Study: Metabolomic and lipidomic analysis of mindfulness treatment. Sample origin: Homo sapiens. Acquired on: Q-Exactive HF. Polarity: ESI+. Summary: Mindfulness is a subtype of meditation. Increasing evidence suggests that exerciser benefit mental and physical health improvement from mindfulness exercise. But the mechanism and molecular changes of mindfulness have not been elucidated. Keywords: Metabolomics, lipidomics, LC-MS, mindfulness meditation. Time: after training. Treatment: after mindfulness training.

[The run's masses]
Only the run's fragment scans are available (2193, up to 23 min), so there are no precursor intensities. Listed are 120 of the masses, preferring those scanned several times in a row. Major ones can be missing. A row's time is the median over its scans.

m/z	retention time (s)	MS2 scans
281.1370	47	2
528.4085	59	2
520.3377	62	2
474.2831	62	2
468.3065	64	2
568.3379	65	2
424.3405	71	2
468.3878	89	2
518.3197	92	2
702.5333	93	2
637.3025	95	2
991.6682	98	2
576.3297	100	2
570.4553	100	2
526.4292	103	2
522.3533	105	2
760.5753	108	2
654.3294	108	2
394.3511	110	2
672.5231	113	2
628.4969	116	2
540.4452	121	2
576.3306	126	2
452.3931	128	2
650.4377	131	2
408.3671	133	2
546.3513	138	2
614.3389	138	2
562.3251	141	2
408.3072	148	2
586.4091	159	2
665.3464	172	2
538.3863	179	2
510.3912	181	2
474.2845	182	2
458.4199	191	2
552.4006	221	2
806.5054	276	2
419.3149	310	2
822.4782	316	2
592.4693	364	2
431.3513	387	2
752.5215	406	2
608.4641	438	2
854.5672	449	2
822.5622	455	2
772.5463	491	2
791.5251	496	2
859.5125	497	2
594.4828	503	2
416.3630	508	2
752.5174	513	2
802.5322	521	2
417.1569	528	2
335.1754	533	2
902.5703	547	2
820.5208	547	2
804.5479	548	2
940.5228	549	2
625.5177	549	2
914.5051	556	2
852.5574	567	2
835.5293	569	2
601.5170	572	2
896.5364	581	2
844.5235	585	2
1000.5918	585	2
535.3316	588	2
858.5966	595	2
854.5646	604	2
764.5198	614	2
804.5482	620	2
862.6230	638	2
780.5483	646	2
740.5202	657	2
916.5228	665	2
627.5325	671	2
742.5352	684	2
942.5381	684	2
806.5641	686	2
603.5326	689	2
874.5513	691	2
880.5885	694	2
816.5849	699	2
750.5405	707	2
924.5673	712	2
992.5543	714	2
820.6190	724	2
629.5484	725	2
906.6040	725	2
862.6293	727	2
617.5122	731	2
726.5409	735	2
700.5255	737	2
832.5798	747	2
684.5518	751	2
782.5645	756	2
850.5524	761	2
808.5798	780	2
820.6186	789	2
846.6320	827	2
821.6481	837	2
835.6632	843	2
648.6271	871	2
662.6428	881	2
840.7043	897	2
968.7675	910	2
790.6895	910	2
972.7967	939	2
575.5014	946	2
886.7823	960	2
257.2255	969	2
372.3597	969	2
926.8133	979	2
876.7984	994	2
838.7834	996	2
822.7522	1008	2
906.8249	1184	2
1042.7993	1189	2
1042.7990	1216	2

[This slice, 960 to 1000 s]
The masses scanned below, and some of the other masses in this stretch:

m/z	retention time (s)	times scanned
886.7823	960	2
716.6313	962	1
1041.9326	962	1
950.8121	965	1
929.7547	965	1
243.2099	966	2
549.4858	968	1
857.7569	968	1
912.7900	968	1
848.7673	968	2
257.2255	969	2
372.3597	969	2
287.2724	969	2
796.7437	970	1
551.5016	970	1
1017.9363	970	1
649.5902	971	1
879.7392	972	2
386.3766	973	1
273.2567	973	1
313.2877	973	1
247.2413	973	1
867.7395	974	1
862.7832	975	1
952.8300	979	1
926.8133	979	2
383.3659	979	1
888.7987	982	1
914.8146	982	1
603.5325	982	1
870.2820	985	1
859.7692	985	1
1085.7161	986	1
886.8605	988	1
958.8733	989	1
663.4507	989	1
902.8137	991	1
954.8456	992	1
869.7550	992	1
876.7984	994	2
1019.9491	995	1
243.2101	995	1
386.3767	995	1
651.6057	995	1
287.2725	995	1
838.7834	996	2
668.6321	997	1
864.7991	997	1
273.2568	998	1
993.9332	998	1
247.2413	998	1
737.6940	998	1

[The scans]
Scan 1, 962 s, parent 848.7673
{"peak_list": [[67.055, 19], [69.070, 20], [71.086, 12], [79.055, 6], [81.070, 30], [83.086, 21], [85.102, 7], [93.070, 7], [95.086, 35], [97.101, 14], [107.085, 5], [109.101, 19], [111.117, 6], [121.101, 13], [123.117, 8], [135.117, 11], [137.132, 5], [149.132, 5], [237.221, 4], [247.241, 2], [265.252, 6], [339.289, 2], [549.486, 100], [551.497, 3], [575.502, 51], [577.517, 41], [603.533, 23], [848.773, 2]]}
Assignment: Lipid: TG 50:2 (C53H98O6, [M+NH4]+). Sum composition; the individual chains are not resolved.
Fragment ions:
  67.055 = C5H7+
  69.070 = C5H9+
  71.086 = C5H11+
  79.055 = C6H7+
  81.070 = C6H9+
  83.086 = C6H11+
  85.102 = C6H13+
  93.070 = C7H9+
  95.086 = C7H11+
  97.101 = C7H13+
  107.085 = C8H11+
  109.101 = C8H13+
  111.117 = C8H15+
  121.101 = C9H13+
  123.117 = C9H15+
  135.117 = C10H15+
  137.132 = C10H17+
  149.132 = C11H17+
  265.252 = C18H33O+
  549.486 = C35H65O4+
  575.502 = C37H67O4+
  577.517 = C37H69O4+
  603.533 = C39H71O4+
  848.773 = precursor

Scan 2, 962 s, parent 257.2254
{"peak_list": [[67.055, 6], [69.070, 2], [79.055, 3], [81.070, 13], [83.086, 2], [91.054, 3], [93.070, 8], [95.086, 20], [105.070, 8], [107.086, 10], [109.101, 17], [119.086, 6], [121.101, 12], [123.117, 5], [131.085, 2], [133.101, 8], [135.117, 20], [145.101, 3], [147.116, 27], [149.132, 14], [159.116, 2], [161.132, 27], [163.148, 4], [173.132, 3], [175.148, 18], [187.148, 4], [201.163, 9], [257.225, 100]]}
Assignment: The ion is C19H29+. Estimated probability 1.00. Likely class: Steroids and steroid derivatives.
Fragment ions:
  67.055 = C5H7+ (loss of C14H22)
  69.070 = C5H9+ (loss of C14H20)
  79.055 = C6H7+ (loss of C13H22)
  81.070 = C6H9+ (loss of C13H20)
  83.086 = C6H11+ (loss of C13H18)
  91.054 = C7H7+ (loss of C12H22)
  93.070 = C7H9+ (loss of C12H20)
  95.086 = C7H11+ (loss of C12H18)
  105.070 = C8H9+ (loss of C11H20)
  107.086 = C8H11+ (loss of C11H18)
  109.101 = C8H13+ (loss of C11H16)
  119.086 = C9H11+ (loss of C10H18)
  121.101 = C9H13+ (loss of C10H16)
  123.117 = C9H15+ (loss of C10H14)
  131.085 = C10H11+ (loss of C9H18)
  133.101 = C10H13+ (loss of C9H16)
  135.117 = C10H15+ (loss of C9H14)
  145.101 = C11H13+ (loss of C8H16)
  147.116 = C11H15+ (loss of C8H14)
  149.132 = C11H17+ (loss of C8H12)
  159.116 = C12H15+ (loss of C7H14)
  161.132 = C12H17+ (loss of C7H12)
  163.148 = C12H19+ (loss of C7H10)
  173.132 = C13H17+ (loss of C6H12)
  175.148 = C13H19+ (loss of C6H10)
  187.148 = C14H19+ (loss of C5H10)
  201.163 = C15H21+ (loss of C4H8)
  257.225 = precursor
Possible structures (probability):
  Androstane-3,17-diol, CC12CCC3C(CCC4CC(O)CCC43C)C1CCC2O as [M+H-2H2O]+: 0.17
  CC12CCCC1C1CC=C3CC(O)CCC3(C)C1CC2 as [M+H-H2O]+: 0.09
  CC12CCCC=C1CCC1C2CCC2(C)C(O)CCC12 as [M+H-H2O]+: 0.09
  none of these: 0.65

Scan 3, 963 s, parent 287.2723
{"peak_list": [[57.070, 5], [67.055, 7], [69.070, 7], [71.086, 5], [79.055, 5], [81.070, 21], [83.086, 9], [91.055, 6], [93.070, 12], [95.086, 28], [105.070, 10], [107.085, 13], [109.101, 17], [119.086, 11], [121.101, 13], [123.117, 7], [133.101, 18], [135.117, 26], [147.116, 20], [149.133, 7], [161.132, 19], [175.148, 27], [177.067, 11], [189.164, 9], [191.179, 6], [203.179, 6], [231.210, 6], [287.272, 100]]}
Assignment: The ion is C21H35+. Estimated probability 0.99.
Fragment ions:
  57.070 = C4H9+
  67.055 = C5H7+
  69.070 = C5H9+
  71.086 = C5H11+
  79.055 = C6H7+
  81.070 = C6H9+
  83.086 = C6H11+
  91.055 = C7H7+ (loss of C14H28)
  93.070 = C7H9+ (loss of C14H26)
  95.086 = C7H11+ (loss of C14H24)
  105.070 = C8H9+ (loss of C13H26)
  107.085 = C8H11+ (loss of C13H24)
  109.101 = C8H13+ (loss of C13H22)
  119.086 = C9H11+ (loss of C12H24)
  121.101 = C9H13+ (loss of C12H22)
  123.117 = C9H15+ (loss of C12H20)
  133.101 = C10H13+ (loss of C11H22)
  135.117 = C10H15+ (loss of C11H20)
  147.116 = C11H15+ (loss of C10H20)
  149.133 = C11H17+ (loss of C10H18)
  161.132 = C12H17+ (loss of C9H18)
  175.148 = C13H19+ (loss of C8H16)
  189.164 = C14H21+ (loss of C7H14)
  191.179 = C14H23+ (loss of C7H12)
  231.210 = C17H27+ (loss of C4H8)
  287.272 = precursor

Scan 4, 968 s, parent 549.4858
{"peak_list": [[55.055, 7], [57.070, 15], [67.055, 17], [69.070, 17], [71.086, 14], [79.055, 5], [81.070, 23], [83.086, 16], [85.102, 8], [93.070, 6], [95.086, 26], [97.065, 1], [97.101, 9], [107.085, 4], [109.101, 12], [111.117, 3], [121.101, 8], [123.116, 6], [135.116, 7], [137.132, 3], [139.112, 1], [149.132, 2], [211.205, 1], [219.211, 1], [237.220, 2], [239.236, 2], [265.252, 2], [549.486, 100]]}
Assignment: The ion is C35H65O4+. Estimated probability 1.00.
Fragment ions:
  55.055 = C4H7+
  57.070 = C4H9+
  67.055 = C5H7+
  69.070 = C5H9+
  71.086 = C5H11+
  79.055 = C6H7+
  81.070 = C6H9+
  83.086 = C6H11+
  85.102 = C6H13+
  93.070 = C7H9+
  95.086 = C7H11+
  97.101 = C7H13+
  107.085 = C8H11+
  109.101 = C8H13+
  111.117 = C8H15+
  121.101 = C9H13+
  123.116 = C9H15+
  135.116 = C10H15+
  137.132 = C10H17+
  149.132 = C11H17+
  239.236 = C16H31O+
  265.252 = C18H33O+
  549.486 = precursor

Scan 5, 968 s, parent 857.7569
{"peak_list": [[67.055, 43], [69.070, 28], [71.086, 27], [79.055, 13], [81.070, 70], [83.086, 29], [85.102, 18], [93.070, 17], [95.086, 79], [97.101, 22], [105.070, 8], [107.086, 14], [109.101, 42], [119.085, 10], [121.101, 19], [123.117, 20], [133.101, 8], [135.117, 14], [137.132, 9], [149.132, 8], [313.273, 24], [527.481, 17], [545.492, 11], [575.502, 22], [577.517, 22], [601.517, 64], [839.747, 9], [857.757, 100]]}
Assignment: Ion C55H101O6+, likely [M+H]+ of C55H100O6; structure open. Estimated probability 0.84.
Fragment ions:
  67.055 = C5H7+
  69.070 = C5H9+
  71.086 = C5H11+
  79.055 = C6H7+
  81.070 = C6H9+
  83.086 = C6H11+
  85.102 = C6H13+
  93.070 = C7H9+
  95.086 = C7H11+
  97.101 = C7H13+
  105.070 = C8H9+
  107.086 = C8H11+
  109.101 = C8H13+
  119.085 = C9H11+
  121.101 = C9H13+
  123.117 = C9H15+
  133.101 = C10H13+
  135.117 = C10H15+
  137.132 = C10H17+
  149.132 = C11H17+
  313.273 = C19H37O3+
  527.481 = C36H63O2+
  545.492 = C36H65O3+
  575.502 = C37H67O4+
  577.517 = C37H69O4+
  601.517 = C39H69O4+
  839.747 = C55H99O5+ (loss of H2O)
  857.757 = precursor

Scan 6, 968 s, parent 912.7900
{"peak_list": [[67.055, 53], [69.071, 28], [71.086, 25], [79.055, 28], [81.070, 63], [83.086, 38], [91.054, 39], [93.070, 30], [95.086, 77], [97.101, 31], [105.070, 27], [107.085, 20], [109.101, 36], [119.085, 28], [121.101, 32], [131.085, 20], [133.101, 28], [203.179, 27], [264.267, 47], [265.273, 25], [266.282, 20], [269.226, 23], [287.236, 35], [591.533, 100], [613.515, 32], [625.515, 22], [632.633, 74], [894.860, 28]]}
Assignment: Fragments with one fitting formula: 133.101 C10H13+, 131.085 C10H11+, 121.101 C9H13+, 119.085 C9H11+, 109.101 C8H13+, 107.085 C8H11+, 105.070 C8H9+, 97.101 C7H13+, 95.086 C7H11+, 93.070 C7H9+, 91.054 C7H7+, 83.086 C6H11+, 81.070 C6H9+, 79.055 C6H7+, 71.086 C5H11+, 69.071 C5H9+, 67.055 C5H7+. Formula: undetermined. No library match.

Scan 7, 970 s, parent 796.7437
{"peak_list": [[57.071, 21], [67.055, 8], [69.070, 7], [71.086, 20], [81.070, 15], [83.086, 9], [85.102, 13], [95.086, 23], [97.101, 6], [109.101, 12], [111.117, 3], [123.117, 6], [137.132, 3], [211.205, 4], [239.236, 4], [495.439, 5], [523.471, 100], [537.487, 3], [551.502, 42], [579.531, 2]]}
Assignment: Fragments with one fitting formula: 123.117 C9H15+, 109.101 C8H13+, 97.101 C7H13+, 95.086 C7H11+, 85.102 C6H13+, 83.086 C6H11+, 81.070 C6H9+, 71.086 C5H11+, 69.070 C5H9+, 67.055 C5H7+, 57.071 C4H9+. Formula: undetermined. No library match.

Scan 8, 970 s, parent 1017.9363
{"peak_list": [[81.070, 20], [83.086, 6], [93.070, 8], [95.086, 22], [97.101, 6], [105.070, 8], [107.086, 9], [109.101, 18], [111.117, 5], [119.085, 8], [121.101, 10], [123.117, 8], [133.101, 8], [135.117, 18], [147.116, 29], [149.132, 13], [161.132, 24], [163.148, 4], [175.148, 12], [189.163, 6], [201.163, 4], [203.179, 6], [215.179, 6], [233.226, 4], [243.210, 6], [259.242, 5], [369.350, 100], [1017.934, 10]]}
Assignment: Fragments with one fitting formula: 161.132 C12H17+, 149.132 C11H17+, 147.116 C11H15+, 135.117 C10H15+, 133.101 C10H13+, 123.117 C9H15+, 121.101 C9H13+, 119.085 C9H11+, 109.101 C8H13+, 107.086 C8H11+, 105.070 C8H9+, 97.101 C7H13+, 95.086 C7H11+, 93.070 C7H9+, 83.086 C6H11+, 81.070 C6H9+. Formula: undetermined. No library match.

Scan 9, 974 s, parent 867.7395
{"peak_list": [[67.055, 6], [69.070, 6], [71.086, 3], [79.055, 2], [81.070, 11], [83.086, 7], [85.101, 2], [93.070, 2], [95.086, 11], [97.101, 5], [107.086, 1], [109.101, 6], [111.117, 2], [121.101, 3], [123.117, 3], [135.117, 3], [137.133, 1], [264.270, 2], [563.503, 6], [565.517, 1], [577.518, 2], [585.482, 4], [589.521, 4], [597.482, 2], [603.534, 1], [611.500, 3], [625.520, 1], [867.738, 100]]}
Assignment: Ion C54H100NaO6+, likely [M+Na]+ of C54H100O6; structure open. Estimated probability 0.88. Likely class: Glycerolipids.
Fragment ions:
  67.055 = C5H7+
  69.070 = C5H9+
  71.086 = C5H11+
  79.055 = C6H7+
  81.070 = C6H9+
  83.086 = C6H11+
  85.101 = C6H13+
  93.070 = C7H9+
  95.086 = C7H11+
  97.101 = C7H13+
  107.086 = C8H11+
  109.101 = C8H13+
  111.117 = C8H15+
  121.101 = C9H13+
  123.117 = C9H15+
  135.117 = C10H15+
  137.133 = C10H17+
  565.517 = C34H70NaO4+
  589.521 = C38H69O4+
  611.500 = C38H68NaO4+
  625.520 = C39H70NaO4+
  867.738 = precursor

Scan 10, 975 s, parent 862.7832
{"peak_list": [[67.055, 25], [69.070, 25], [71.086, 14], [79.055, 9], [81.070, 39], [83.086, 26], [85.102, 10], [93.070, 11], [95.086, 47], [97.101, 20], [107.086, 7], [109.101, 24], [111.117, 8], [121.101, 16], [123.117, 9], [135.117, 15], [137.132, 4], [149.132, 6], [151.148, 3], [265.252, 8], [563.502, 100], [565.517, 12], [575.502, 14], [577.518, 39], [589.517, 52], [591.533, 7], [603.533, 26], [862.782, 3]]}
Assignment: Elutes with scan 9, and the two masses fit one molecule, C54H100O6, as [M+Na]+ there and [M+NH4]+ here. triacylglycerol; TG 51:2; C54H100O6; [M+NH4]+.
Fragment ions:
  67.055 = C5H7+
  69.070 = C5H9+
  71.086 = C5H11+
  79.055 = C6H7+
  81.070 = C6H9+
  83.086 = C6H11+
  85.102 = C6H13+
  93.070 = C7H9+
  95.086 = C7H11+
  97.101 = C7H13+
  107.086 = C8H11+
  109.101 = C8H13+
  111.117 = C8H15+
  121.101 = C9H13+
  123.117 = C9H15+
  135.117 = C10H15+
  137.132 = C10H17+
  149.132 = C11H17+
  563.502 = C36H67O4+
  575.502 = C37H67O4+
  577.518 = C37H69O4+
  589.517 = C38H69O4+
  591.533 = C38H71O4+
  603.533 = C39H71O4+
  862.782 = precursor

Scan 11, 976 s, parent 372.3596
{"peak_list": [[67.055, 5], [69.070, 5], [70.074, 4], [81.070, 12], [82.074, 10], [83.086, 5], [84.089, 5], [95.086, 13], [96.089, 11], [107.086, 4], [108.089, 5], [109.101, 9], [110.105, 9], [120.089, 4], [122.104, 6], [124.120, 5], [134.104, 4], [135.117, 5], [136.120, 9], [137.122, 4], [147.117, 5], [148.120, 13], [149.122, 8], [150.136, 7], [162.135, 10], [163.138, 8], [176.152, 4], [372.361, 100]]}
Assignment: Fragments with one fitting formula: 147.117 C11H15+, 135.117 C10H15+, 109.101 C8H13+, 107.086 C8H11+, 95.086 C7H11+, 83.086 C6H11+, 81.070 C6H9+, 69.070 C5H9+, 67.055 C5H7+. Formula: undetermined. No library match.

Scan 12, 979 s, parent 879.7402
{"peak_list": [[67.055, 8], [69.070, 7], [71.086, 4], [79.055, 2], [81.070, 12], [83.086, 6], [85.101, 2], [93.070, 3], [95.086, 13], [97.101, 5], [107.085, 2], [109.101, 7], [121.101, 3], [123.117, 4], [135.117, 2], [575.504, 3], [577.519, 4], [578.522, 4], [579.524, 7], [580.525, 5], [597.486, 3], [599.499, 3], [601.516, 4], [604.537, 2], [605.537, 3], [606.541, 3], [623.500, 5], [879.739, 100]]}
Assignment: Ion C55H100NaO6+, likely [M+Na]+ of C55H100O6; structure open. This scan alone may not settle the call. Estimated probability 0.75.
Fragment ions:
  67.055 = C5H7+
  69.070 = C5H9+
  71.086 = C5H11+
  79.055 = C6H7+
  81.070 = C6H9+
  83.086 = C6H11+
  85.101 = C6H13+
  93.070 = C7H9+
  95.086 = C7H11+
  97.101 = C7H13+
  107.085 = C8H11+
  109.101 = C8H13+
  121.101 = C9H13+
  123.117 = C9H15+
  135.117 = C10H15+
  575.504 = C37H67O4+
  597.486 = C37H66NaO4+
  599.499 = C37H68NaO4+
  601.516 = C37H70NaO4+
  623.500 = C39H68NaO4+
  879.739 = precursor

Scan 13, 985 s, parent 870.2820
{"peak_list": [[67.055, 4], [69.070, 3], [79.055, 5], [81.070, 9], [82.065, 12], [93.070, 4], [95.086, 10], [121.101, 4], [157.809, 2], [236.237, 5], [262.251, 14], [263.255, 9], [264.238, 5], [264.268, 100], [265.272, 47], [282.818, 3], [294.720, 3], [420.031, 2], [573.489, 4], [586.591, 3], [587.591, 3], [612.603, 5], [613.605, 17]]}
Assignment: Fragments with one fitting formula: 95.086 C7H11+, 82.065 C5H8N+, 81.070 C6H9+, 79.055 C6H7+. Formula: undetermined. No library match.

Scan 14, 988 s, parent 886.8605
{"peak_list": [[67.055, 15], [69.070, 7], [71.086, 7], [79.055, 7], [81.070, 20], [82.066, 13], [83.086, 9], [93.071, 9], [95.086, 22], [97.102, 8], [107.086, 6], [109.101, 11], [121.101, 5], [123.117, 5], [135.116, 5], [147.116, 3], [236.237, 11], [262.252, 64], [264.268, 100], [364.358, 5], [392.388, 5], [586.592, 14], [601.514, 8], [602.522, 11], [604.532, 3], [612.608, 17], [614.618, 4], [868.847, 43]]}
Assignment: Ion C58H112NO4+, likely [M+H]+ of C58H111NO4; structure open. Estimated probability 0.85.
Fragment ions:
  67.055 = C5H7+
  69.070 = C5H9+
  71.086 = C5H11+
  79.055 = C6H7+
  81.070 = C6H9+
  82.066 = C5H8N+
  83.086 = C6H11+
  93.071 = C7H9+
  95.086 = C7H11+
  97.102 = C7H13+
  107.086 = C8H11+
  109.101 = C8H13+
  121.101 = C9H13+
  123.117 = C9H15+
  135.116 = C10H15+
  236.237 = C16H30N+
  262.252 = C18H32N+
  264.268 = C18H34N+
  364.358 = C24H46NO+
  392.388 = C26H50NO+
  586.592 = C40H76NO+
  612.608 = C42H78NO+
  868.847 = C58H110NO3+ (loss of H2O)
Possible structures for C58H111NO4 [M+H]+ (probability):
  CCCCCCCCC=CCCCCCCCCCCCCCC(=O)NC(COC(=O)CCCCCCCCCCCCCCC)C(O)C=CCCCCCCCCCCCCC: 0.28
  CCCCCCCCC=CCCCCCCCCCCCCCC(=O)OCC(NC(=O)CCCCCCCCCCCCCCC)C(O)C=CCCCCCCCCCCCCC: 0.07
  none of these: 0.65

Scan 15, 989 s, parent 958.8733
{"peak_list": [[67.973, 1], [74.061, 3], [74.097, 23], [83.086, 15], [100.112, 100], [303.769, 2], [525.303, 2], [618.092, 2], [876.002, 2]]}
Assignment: Fragments with one fitting formula: 100.112 C6H14N+, 83.086 C6H11+, 74.097 C4H12N+. Formula: undetermined. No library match.

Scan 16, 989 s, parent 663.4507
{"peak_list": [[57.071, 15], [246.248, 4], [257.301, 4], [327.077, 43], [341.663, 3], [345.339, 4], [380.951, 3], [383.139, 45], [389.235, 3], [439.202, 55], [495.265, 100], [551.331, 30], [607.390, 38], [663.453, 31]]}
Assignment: Neutral losses: C4H8 to 607.390. Fragments with one fitting formula: 57.071 C4H9+. Ranked ion formulas (unconfirmed): C44H59N2O3+, score 0.33. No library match.

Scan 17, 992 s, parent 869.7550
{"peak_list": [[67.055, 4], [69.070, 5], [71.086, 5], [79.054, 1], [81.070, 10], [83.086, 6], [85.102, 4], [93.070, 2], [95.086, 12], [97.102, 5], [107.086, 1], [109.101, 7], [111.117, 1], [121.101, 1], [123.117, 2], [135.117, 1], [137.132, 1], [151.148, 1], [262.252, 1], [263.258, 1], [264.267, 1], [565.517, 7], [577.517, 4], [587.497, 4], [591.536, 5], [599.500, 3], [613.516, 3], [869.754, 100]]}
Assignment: Ion formula probably C54H102NaO6+. Estimated probability 0.74.
Fragment ions:
  67.055 = C5H7+
  69.070 = C5H9+
  71.086 = C5H11+
  79.054 = C6H7+
  81.070 = C6H9+
  83.086 = C6H11+
  85.102 = C6H13+
  93.070 = C7H9+
  95.086 = C7H11+
  97.102 = C7H13+
  107.086 = C8H11+
  109.101 = C8H13+
  111.117 = C8H15+
  121.101 = C9H13+
  123.117 = C9H15+
  135.117 = C10H15+
  137.132 = C10H17+
  151.148 = C11H19+
  565.517 = C34H70NaO4+
  577.517 = C35H70NaO4+
  591.536 = C38H71O4+
  599.500 = C37H68NaO4+
  613.516 = C38H70NaO4+
  869.754 = precursor

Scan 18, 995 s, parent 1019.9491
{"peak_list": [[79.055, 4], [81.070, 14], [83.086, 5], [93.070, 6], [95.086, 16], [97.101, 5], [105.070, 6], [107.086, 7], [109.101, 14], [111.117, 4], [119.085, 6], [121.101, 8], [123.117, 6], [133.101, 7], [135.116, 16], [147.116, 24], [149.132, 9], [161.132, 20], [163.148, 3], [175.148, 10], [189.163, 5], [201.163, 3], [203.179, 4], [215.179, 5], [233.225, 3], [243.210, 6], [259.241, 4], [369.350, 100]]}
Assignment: Fragments with one fitting formula: 161.132 C12H17+, 149.132 C11H17+, 147.116 C11H15+, 135.116 C10H15+, 133.101 C10H13+, 123.117 C9H15+, 121.101 C9H13+, 119.085 C9H11+, 109.101 C8H13+, 107.086 C8H11+, 105.070 C8H9+, 95.086 C7H11+, 93.070 C7H9+, 83.086 C6H11+, 81.070 C6H9+. Formula: undetermined. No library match.

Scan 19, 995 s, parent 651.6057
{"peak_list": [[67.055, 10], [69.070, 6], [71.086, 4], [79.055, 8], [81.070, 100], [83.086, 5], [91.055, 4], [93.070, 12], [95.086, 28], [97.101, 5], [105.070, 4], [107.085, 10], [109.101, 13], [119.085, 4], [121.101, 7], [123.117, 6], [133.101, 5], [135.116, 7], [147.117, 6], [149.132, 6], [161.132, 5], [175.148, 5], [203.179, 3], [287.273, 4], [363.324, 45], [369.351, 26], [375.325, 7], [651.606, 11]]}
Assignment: Tentatively the lipid CE 18:1 (C45H78O2, [M+H]+). Estimated probability 0.59.
Fragment ions:
  67.055 = C5H7+
  69.070 = C5H9+
  79.055 = C6H7+
  81.070 = C6H9+
  83.086 = C6H11+
  93.070 = C7H9+
  95.086 = C7H11+
  97.101 = C7H13+
  107.085 = C8H11+
  109.101 = C8H13+
  119.085 = C9H11+
  121.101 = C9H13+
  123.117 = C9H15+
  133.101 = C10H13+
  135.116 = C10H15+
  147.117 = C11H15+
  149.132 = C11H17+
  161.132 = C12H17+
  175.148 = C13H19+
  287.273 = C21H35+
  369.351 = C27H45+
  375.325 = C25H43O2+
  651.606 = precursor

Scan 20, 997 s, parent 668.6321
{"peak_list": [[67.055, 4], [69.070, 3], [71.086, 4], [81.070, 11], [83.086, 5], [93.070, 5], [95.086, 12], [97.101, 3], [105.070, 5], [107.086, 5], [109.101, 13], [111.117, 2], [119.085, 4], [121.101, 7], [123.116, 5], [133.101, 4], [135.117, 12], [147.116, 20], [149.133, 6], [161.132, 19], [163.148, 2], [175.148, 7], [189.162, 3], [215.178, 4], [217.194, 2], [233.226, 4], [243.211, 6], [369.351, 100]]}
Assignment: Appears at about the same time as scan 19, and the two masses fit one molecule, C45H78O2, as [M+H]+ there and [M+NH4]+ here. cholesteryl ester; CE 18:1; C45H78O2; [M+NH4]+.
Fragment ions:
  81.070 = C6H9+
  83.086 = C6H11+
  93.070 = C7H9+
  95.086 = C7H11+
  105.070 = C8H9+
  107.086 = C8H11+
  109.101 = C8H13+
  121.101 = C9H13+
  123.116 = C9H15+
  135.117 = C10H15+
  147.116 = C11H15+
  149.133 = C11H17+
  161.132 = C12H17+
  175.148 = C13H19+
  243.211 = C18H27+
  369.351 = C27H45+

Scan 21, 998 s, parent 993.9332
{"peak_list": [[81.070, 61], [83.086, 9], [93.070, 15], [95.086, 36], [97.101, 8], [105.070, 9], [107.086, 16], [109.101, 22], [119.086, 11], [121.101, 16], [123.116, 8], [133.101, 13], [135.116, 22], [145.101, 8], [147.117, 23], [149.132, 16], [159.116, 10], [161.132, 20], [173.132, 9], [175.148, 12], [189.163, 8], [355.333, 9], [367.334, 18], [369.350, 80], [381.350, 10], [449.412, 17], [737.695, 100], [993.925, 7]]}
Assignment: Fragments with one fitting formula: 161.132 C12H17+, 149.132 C11H17+, 147.117 C11H15+, 145.101 C11H13+, 135.116 C10H15+, 133.101 C10H13+, 123.116 C9H15+, 121.101 C9H13+, 119.086 C9H11+, 109.101 C8H13+, 107.086 C8H11+, 105.070 C8H9+, 97.101 C7H13+, 95.086 C7H11+, 93.070 C7H9+, 83.086 C6H11+, 81.070 C6H9+. Formula: undetermined. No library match.

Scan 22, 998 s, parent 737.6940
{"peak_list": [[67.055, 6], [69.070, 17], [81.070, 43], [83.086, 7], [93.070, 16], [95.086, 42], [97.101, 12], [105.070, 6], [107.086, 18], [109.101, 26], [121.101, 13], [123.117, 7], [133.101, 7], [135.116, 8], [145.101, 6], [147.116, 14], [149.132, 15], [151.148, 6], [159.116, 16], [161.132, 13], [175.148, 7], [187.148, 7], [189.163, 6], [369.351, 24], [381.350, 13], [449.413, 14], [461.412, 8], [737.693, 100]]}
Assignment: Possibly a dimer of the ion at 369.351. Fragments with one fitting formula: 161.132 C12H17+, 149.132 C11H17+, 147.116 C11H15+, 145.101 C11H13+, 135.116 C10H15+, 133.101 C10H13+, 123.117 C9H15+, 121.101 C9H13+, 109.101 C8H13+, 107.086 C8H11+, 105.070 C8H9+, 97.101 C7H13+, 95.086 C7H11+, 93.070 C7H9+, 83.086 C6H11+, 81.070 C6H9+, 69.070 C5H9+, 67.055 C5H7+. Ranked ion formulas (unconfirmed): C54H89+, score 0.44. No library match.

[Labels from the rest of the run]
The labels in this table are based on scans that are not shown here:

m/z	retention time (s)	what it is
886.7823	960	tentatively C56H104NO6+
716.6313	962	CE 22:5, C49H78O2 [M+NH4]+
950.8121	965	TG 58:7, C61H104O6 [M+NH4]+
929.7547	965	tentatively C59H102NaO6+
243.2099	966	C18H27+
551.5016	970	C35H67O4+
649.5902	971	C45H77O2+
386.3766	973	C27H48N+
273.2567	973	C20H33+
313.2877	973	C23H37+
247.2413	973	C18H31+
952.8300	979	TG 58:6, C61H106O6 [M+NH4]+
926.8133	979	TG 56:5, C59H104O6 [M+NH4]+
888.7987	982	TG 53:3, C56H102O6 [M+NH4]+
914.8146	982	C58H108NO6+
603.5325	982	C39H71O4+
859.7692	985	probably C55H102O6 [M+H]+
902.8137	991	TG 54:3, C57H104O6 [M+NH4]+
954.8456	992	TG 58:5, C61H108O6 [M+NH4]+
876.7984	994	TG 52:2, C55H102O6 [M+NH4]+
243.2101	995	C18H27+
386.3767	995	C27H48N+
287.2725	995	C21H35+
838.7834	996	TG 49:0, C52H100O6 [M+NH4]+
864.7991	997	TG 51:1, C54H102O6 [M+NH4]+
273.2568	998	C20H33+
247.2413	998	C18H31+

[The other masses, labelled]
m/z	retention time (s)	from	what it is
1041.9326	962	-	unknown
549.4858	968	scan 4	C35H65O4+
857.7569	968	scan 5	probably C55H100O6 [M+H]+
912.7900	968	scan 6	unknown
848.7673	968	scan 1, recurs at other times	TG 50:2, C53H98O6 [M+NH4]+ (perhaps background, or a peak's tail)
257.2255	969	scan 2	C19H29+
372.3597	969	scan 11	unknown
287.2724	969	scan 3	C21H35+
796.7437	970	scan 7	unknown
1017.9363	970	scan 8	unknown
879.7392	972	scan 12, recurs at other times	probably C55H100O6 [M+Na]+ (perhaps background, or a peak's tail)
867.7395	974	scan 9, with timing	probably [M+Na]+ of the molecule that gives 862.7832 (TG 51:2)
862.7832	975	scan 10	TG 51:2, C54H100O6 [M+NH4]+
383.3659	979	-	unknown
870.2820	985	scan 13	unknown
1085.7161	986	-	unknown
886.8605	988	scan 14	probably C58H111NO4 [M+H]+
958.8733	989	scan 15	unknown
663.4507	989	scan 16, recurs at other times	unknown (perhaps background, or a peak's tail)
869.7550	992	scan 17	tentatively C54H102NaO6+
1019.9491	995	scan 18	unknown
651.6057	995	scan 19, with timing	probably [M+H]+ of the molecule that gives 668.6321 (CE 18:1)
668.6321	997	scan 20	CE 18:1, C45H78O2 [M+NH4]+
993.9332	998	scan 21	unknown
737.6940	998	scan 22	unknown

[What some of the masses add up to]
- At 975 s, 2 masses probably come from one molecule, TG 51:2 (C54H100O6): 862.7832 [M+NH4]+ and 867.7395 [M+Na]+.
- At 997 s, 2 masses probably come from one molecule, CE 18:1 (C45H78O2): 668.6321 [M+NH4]+ and 651.6057 [M+H]+.